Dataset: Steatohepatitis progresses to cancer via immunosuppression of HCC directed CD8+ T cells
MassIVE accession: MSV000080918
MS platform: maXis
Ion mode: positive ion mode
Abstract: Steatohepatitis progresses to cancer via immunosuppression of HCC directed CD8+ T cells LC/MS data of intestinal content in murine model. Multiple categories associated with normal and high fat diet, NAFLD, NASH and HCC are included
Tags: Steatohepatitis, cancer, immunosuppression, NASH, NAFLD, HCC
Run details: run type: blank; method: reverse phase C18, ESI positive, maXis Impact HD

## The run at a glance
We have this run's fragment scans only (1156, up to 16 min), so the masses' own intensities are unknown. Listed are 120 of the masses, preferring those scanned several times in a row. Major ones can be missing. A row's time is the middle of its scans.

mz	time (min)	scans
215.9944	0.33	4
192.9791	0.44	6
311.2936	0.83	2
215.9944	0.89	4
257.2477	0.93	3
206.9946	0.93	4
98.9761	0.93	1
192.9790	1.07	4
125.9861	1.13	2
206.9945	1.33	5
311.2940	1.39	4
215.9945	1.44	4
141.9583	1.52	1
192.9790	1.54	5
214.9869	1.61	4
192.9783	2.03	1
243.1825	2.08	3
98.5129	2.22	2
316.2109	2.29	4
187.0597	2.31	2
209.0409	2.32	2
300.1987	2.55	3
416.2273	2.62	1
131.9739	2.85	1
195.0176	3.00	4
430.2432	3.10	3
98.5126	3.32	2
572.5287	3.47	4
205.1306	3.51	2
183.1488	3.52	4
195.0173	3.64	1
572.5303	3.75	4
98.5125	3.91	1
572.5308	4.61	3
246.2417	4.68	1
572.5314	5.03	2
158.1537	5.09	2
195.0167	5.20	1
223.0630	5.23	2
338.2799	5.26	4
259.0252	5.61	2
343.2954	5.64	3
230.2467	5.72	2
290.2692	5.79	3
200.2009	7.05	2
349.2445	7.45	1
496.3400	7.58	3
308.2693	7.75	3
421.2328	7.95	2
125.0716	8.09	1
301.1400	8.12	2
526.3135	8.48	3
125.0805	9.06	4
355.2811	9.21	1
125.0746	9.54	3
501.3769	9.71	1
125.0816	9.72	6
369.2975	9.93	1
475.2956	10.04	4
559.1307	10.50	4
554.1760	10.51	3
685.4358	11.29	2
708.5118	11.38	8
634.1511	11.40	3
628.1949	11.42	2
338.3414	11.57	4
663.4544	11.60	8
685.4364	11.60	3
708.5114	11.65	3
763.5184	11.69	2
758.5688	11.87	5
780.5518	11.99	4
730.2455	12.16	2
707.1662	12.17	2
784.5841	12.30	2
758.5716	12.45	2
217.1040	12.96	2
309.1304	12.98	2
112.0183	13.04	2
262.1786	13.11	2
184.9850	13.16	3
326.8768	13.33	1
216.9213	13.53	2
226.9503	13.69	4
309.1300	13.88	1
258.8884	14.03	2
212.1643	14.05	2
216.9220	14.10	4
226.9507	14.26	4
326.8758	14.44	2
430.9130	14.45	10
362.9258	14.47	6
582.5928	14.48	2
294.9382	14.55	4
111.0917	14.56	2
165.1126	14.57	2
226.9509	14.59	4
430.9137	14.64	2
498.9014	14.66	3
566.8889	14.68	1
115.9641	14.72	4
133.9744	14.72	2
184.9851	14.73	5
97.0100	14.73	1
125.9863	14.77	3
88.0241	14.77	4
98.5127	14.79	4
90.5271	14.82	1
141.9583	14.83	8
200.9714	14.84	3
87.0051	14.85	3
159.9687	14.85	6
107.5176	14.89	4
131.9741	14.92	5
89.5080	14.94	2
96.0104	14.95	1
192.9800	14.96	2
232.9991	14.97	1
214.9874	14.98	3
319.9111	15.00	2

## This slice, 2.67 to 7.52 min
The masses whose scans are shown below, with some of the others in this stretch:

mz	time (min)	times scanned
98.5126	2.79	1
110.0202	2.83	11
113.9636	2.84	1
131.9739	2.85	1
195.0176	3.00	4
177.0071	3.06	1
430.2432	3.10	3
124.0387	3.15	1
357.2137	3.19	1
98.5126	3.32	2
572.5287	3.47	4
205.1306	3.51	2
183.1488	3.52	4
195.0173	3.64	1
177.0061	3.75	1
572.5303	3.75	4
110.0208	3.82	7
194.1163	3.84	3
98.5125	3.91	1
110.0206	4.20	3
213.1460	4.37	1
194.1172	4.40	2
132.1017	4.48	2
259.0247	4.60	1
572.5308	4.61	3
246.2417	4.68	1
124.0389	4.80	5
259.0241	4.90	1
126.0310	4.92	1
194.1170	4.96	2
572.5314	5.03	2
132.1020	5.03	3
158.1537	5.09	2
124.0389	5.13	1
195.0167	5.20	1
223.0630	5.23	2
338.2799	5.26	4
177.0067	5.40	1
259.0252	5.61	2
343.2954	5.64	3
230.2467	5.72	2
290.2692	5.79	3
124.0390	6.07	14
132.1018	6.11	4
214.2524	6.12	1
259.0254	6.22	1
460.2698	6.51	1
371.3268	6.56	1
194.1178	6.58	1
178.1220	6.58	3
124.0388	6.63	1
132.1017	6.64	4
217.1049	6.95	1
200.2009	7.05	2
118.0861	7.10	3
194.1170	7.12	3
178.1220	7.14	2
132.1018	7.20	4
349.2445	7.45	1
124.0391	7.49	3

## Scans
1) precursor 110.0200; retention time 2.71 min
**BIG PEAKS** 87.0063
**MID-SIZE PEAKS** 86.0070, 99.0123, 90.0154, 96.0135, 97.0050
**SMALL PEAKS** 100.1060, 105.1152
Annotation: Reads as inorganic or metal-containing ion. This scan alone may not settle the call.

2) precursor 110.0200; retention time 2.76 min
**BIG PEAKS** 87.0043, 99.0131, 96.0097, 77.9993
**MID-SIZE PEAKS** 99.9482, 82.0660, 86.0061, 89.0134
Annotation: Reads as inorganic or metal-containing ion.

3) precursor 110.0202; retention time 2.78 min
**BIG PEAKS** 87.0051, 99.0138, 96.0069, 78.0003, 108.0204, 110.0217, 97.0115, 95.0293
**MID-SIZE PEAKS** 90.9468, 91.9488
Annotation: Reads as inorganic or metal-containing ion. This scan alone may not settle the call.

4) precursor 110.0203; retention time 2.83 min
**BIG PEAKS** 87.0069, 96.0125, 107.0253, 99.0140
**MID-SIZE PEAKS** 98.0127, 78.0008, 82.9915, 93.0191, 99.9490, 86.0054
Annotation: Reads as inorganic or metal-containing ion. This scan alone may not settle the call.

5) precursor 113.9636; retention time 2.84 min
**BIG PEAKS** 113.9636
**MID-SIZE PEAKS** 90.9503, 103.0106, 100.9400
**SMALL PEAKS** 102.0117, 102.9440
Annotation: Likely iron adduct ion: FeC2H4NO+. This scan alone may not settle the call.

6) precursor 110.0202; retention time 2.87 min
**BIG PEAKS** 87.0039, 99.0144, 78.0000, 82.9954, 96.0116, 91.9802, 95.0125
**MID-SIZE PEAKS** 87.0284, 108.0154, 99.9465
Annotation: Reads as inorganic or metal-containing ion. This scan alone may not settle the call.

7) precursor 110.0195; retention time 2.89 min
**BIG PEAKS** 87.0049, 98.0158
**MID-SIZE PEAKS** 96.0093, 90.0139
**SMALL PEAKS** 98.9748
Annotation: Reads as inorganic or metal-containing ion. This scan alone may not settle the call.

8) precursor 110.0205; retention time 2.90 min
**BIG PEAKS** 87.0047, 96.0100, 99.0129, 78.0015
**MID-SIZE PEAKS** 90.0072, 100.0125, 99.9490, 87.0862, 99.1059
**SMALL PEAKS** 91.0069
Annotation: Reads as inorganic or metal-containing ion. This scan alone may not settle the call.

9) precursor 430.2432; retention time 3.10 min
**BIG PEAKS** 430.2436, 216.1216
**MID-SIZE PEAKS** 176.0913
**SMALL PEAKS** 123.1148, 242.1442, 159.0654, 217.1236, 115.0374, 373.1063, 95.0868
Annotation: [M+H]+ of C21H35NO8; best candidate, uncertain: COC(=O)CCC(=O)OCCN1C(C)(C)CC(OC(=O)CCC(=O)OC)CC1(C)C. This scan alone may not settle the call.
Possible structures for C21H35NO8 [M+H]+ (probability): COC(=O)CCC(=O)OCCN1C(C)(C)CC(OC(=O)CCC(=O)OC)CC1(C)C: 0.61; other: 0.39

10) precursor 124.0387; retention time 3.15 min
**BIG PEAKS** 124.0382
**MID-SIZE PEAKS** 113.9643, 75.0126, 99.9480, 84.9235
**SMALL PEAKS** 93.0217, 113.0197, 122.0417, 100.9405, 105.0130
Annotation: The ion is C6H6NO2+. This scan alone may not settle the call.

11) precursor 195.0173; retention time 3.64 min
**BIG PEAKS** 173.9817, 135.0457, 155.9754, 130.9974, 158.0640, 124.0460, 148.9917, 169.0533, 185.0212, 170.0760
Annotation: No formula scored well. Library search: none.

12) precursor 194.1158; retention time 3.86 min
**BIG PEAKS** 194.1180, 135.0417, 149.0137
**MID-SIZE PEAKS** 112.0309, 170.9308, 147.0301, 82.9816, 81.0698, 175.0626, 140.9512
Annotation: Losses from the precursor: C3H9N to 135.0417. Ion formula probably C11H16NO2+. This scan alone may not settle the call.

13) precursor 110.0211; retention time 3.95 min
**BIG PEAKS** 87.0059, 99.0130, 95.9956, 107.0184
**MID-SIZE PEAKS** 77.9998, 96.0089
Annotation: No formula scored well. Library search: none.

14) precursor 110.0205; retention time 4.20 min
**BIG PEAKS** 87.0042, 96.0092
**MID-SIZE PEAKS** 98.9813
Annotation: Reads as inorganic or metal-containing ion. This scan alone may not settle the call.

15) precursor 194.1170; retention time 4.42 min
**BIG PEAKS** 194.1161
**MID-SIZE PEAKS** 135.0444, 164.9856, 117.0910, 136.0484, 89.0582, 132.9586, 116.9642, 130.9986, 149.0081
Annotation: Losses from the precursor: C3H9N to 135.0444. Ion formula probably C11H16NO2+. This scan alone may not settle the call.

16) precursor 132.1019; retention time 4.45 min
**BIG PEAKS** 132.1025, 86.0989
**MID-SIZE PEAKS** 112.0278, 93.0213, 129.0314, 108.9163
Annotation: The ion is C6H14NO2+.

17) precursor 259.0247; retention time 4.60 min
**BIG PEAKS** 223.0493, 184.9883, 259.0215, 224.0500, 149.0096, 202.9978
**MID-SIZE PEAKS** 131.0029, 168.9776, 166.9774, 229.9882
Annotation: Reads as metal adduct ion.

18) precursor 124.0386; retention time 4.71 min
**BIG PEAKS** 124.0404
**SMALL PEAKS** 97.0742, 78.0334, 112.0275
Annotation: Losses from the precursor: CH2O2 to 78.0334. The ion is C6H6NO2+. This scan alone may not settle the call.

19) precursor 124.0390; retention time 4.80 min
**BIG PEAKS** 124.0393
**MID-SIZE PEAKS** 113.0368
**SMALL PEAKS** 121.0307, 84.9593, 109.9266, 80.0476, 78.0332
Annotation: Losses from the precursor: CH2O2 to 78.0332. Ion formula probably C6H6NO2+.

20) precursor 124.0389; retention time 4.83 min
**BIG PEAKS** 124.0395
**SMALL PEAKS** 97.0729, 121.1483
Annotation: Ion formula probably C6H6NO2+. This scan alone may not settle the call.

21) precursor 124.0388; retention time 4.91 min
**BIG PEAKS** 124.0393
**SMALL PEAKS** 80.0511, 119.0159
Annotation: Likely nicotinic acid, O=C(O)c1cccnc1 (C6H5NO2, [M+H]+). This scan alone may not settle the call.
Possible structures for C6H5NO2 [M+H]+ (probability): nicotinic acid, O=C(O)c1cccnc1: 0.83; other: 0.17

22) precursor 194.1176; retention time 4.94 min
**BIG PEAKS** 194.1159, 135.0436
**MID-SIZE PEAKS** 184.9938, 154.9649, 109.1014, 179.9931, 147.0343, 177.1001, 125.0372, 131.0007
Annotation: Losses from the precursor: C3H9N to 135.0436. Assigned product ions: 135.0436 C8H7O2+, 109.1014 C8H13+. Ion formula probably C11H16NO2+.

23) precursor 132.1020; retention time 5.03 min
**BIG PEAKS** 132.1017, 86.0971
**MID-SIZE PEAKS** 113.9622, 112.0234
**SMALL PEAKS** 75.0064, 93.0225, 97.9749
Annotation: Losses from the precursor: CH2O2 to 86.0971. Ion C6H14NO2+, likely [M+H]+ of C6H13NO2; structure open. This scan alone may not settle the call.
Possible structures for C6H13NO2 [M+H]+ (probability): Leucine, CC(C)CC(N)C(=O)O: 0.41; Isoleucine, CCC(C)C(N)C(=O)O: 0.09; other: 0.50

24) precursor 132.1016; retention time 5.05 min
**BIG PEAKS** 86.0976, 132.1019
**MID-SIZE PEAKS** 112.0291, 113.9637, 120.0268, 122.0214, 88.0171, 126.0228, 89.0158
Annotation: Ion C6H14NO2+, likely [M+H]+ of C6H13NO2; structure open. Likely class: Carboxylic acids and derivatives. This scan alone may not settle the call.
Possible structures for C6H13NO2 [M+H]+ (probability): Isoleucine, CCC(C)C(N)C(=O)O: 0.12; other: 0.88

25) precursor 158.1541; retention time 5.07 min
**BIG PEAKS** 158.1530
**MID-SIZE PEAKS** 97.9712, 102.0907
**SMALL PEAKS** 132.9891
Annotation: Losses from the precursor: C4H8 to 102.0907. Ion C9H20NO+, likely [M+H]+ of C9H19NO; structure open.

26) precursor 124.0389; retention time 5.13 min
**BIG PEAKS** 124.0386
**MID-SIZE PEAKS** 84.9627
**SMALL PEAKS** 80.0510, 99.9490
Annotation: The ion is C6H6NO2+. This scan alone may not settle the call.

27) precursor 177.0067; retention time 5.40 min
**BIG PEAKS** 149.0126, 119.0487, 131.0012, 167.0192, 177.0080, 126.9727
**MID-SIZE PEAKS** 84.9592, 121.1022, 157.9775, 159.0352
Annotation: Losses from the precursor: CO to 149.0126, CH2O2 to 131.0012. No formula scored well. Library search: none.

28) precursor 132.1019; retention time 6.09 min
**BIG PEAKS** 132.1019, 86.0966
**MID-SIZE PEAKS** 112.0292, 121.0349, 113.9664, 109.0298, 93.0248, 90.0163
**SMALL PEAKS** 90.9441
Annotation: Losses from the precursor: CH2O2 to 86.0966. Ion C6H14NO2+, likely [M+H]+ of C6H13NO2; structure open. This scan alone may not settle the call.
Possible structures for C6H13NO2 [M+H]+ (probability): Leucine, CC(C)CC(N)C(=O)O: 0.23; Isoleucine, CCC(C)C(N)C(=O)O: 0.03; other: 0.74

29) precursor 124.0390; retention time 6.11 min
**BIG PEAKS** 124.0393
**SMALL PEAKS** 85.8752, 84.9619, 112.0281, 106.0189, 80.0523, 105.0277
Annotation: Ion formula probably C6H6NO2+.

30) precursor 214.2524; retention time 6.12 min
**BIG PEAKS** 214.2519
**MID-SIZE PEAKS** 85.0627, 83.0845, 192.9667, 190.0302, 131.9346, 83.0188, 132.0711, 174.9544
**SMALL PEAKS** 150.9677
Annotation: Ion formula probably C14H32N+.

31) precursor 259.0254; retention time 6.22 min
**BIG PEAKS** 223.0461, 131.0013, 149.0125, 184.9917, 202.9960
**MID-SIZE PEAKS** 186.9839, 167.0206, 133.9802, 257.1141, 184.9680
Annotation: Reads as metal adduct ion.

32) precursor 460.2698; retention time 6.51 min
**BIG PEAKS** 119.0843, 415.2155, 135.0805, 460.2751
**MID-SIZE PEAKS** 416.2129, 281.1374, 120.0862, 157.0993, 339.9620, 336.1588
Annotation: Ion formula probably C23H42NO6S+. This scan alone may not settle the call.

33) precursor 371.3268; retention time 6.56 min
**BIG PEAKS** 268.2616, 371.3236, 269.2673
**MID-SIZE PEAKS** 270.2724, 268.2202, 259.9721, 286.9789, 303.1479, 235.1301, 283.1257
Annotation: The ion is C21H43N2O3+. This scan alone may not settle the call.

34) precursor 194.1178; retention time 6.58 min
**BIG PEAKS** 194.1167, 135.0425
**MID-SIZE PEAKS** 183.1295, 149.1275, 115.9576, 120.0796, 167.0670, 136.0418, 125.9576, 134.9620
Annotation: Ion formula probably C11H16NO2+. This scan alone may not settle the call.

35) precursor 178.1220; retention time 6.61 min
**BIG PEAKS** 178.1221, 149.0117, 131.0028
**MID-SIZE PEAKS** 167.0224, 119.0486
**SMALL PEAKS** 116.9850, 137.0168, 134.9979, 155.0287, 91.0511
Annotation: Losses from the precursor: C3H9N to 119.0486. The ion is C11H16NO+. This scan alone may not settle the call.

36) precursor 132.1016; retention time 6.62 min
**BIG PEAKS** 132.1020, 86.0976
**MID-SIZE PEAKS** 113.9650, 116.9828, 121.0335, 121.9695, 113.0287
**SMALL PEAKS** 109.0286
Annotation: [M+H]+ of C6H13NO2; a weak lead is Leucine, CC(C)CC(N)C(=O)O or something close to it. This scan alone may not settle the call.

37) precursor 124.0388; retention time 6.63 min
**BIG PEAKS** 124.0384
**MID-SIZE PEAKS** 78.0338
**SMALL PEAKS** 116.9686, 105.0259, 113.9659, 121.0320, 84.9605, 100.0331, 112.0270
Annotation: Losses from the precursor: CH2O2 to 78.0338. Ion C6H6NO2+, likely [M+H]+ of C6H5NO2; structure open.

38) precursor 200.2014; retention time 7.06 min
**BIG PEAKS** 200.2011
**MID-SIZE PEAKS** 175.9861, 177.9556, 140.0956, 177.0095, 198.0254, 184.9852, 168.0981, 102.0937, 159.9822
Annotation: Ion formula probably C12H26NO+. This scan alone may not settle the call.

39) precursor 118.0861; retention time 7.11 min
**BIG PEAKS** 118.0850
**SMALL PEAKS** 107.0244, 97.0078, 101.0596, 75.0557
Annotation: Losses from the precursor: NH3 to 101.0596. Ion formula probably C5H12NO2+.

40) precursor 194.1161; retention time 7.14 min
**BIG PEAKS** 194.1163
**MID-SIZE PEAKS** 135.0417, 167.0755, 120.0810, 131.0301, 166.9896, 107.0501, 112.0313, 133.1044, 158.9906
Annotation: Losses from the precursor: C3H9N to 135.0417. The ion is C11H16NO2+. This scan alone may not settle the call.

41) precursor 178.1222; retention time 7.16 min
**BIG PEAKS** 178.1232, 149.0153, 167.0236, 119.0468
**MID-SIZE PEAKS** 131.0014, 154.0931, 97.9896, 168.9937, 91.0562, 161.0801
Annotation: The ion is C11H16NO+. This scan alone may not settle the call.

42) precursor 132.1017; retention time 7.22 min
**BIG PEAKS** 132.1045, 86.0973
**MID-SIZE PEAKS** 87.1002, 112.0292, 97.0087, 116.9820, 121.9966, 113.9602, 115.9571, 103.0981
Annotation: Losses from the precursor: CH2O2 to 86.0973. Candidate ion formulas, none certain: C6H14NO2+ 0.25. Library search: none.

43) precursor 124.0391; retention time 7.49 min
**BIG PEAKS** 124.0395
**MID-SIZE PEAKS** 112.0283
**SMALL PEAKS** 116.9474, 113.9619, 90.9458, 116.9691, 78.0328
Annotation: Losses from the precursor: CH2O2 to 78.0328. The ion is C6H6NO2+. This scan alone may not settle the call.

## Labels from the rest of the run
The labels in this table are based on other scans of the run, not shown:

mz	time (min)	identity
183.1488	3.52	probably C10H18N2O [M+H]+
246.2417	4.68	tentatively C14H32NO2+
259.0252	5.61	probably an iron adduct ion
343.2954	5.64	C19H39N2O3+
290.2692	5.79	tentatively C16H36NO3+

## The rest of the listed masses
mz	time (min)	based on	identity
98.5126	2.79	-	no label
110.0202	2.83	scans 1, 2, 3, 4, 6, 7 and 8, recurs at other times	probably an inorganic or metal-containing ion (perhaps background, or a peak's tail)
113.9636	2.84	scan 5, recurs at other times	probably an iron adduct ion (perhaps background, or a peak's tail)
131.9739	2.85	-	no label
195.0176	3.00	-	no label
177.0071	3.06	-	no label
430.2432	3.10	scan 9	tentatively COC(=O)CCC(=O)OCCN1C(C)(C)CC(OC(=O)CCC(=O)OC)CC1(C)C, C21H35NO8 [M+H]+, usually a lab contaminant
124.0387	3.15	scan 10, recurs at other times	probably C6H6NO2+ (perhaps background, or a peak's tail)
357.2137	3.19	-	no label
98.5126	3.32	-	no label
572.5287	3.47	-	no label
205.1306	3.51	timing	probably [M+Na]+ of the molecule that gives 183.1488 (C10H18N2O)
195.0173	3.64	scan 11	no label
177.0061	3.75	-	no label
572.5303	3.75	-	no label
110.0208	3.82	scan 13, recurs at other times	no label (perhaps background, or a peak's tail)
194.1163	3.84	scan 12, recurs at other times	tentatively C11H16NO2+ (perhaps background, or a peak's tail)
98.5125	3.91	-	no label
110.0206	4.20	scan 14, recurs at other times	probably an inorganic or metal-containing ion (perhaps background, or a peak's tail)
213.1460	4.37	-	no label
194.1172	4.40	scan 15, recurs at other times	tentatively C11H16NO2+ (perhaps background, or a peak's tail)
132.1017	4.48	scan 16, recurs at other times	probably C6H14NO2+ (perhaps background, or a peak's tail)
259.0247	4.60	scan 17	probably a metal adduct ion
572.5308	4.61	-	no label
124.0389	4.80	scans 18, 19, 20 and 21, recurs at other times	likely nicotinic acid, C6H5NO2 [M+H]+ (perhaps background, or a peak's tail)
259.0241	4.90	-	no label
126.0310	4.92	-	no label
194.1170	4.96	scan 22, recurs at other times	tentatively C11H16NO2+ (perhaps background, or a peak's tail)
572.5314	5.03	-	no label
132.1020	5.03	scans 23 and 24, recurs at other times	probably C6H13NO2 [M+H]+ (perhaps background, or a peak's tail)
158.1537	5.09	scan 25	probably C9H19NO [M+H]+
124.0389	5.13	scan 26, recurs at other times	probably C6H6NO2+ (perhaps background, or a peak's tail)
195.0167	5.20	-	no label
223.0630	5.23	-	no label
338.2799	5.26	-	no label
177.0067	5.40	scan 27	no label
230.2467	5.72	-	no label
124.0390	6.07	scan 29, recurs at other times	tentatively C6H6NO2+ (perhaps background, or a peak's tail)
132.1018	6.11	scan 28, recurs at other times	probably C6H13NO2 [M+H]+ (perhaps background, or a peak's tail)
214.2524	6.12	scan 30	tentatively C14H32N+
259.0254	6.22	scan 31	probably a metal adduct ion
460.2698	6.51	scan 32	tentatively C23H42NO6S+
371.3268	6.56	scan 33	probably C21H43N2O3+
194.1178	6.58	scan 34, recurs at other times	tentatively C11H16NO2+ (perhaps background, or a peak's tail)
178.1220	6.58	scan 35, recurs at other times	probably C11H16NO+ (perhaps background, or a peak's tail)
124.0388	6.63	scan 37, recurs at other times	probably C6H5NO2 [M+H]+ (perhaps background, or a peak's tail)
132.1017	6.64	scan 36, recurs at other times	tentatively Leucine or an isomer, C6H13NO2 [M+H]+ (perhaps background, or a peak's tail)
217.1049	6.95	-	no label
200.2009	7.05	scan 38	tentatively C12H26NO+
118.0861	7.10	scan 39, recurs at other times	tentatively C5H12NO2+ (perhaps background, or a peak's tail)
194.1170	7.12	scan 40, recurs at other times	probably C11H16NO2+ (perhaps background, or a peak's tail)
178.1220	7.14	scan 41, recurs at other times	probably C11H16NO+ (perhaps background, or a peak's tail)
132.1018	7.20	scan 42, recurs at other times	no label (perhaps background, or a peak's tail)
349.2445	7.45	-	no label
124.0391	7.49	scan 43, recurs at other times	probably C6H6NO2+ (perhaps background, or a peak's tail)

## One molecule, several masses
- At 3.52 min, 2 masses probably come from one molecule, C10H18N2O: 183.1488 [M+H]+ and 205.1306 [M+Na]+.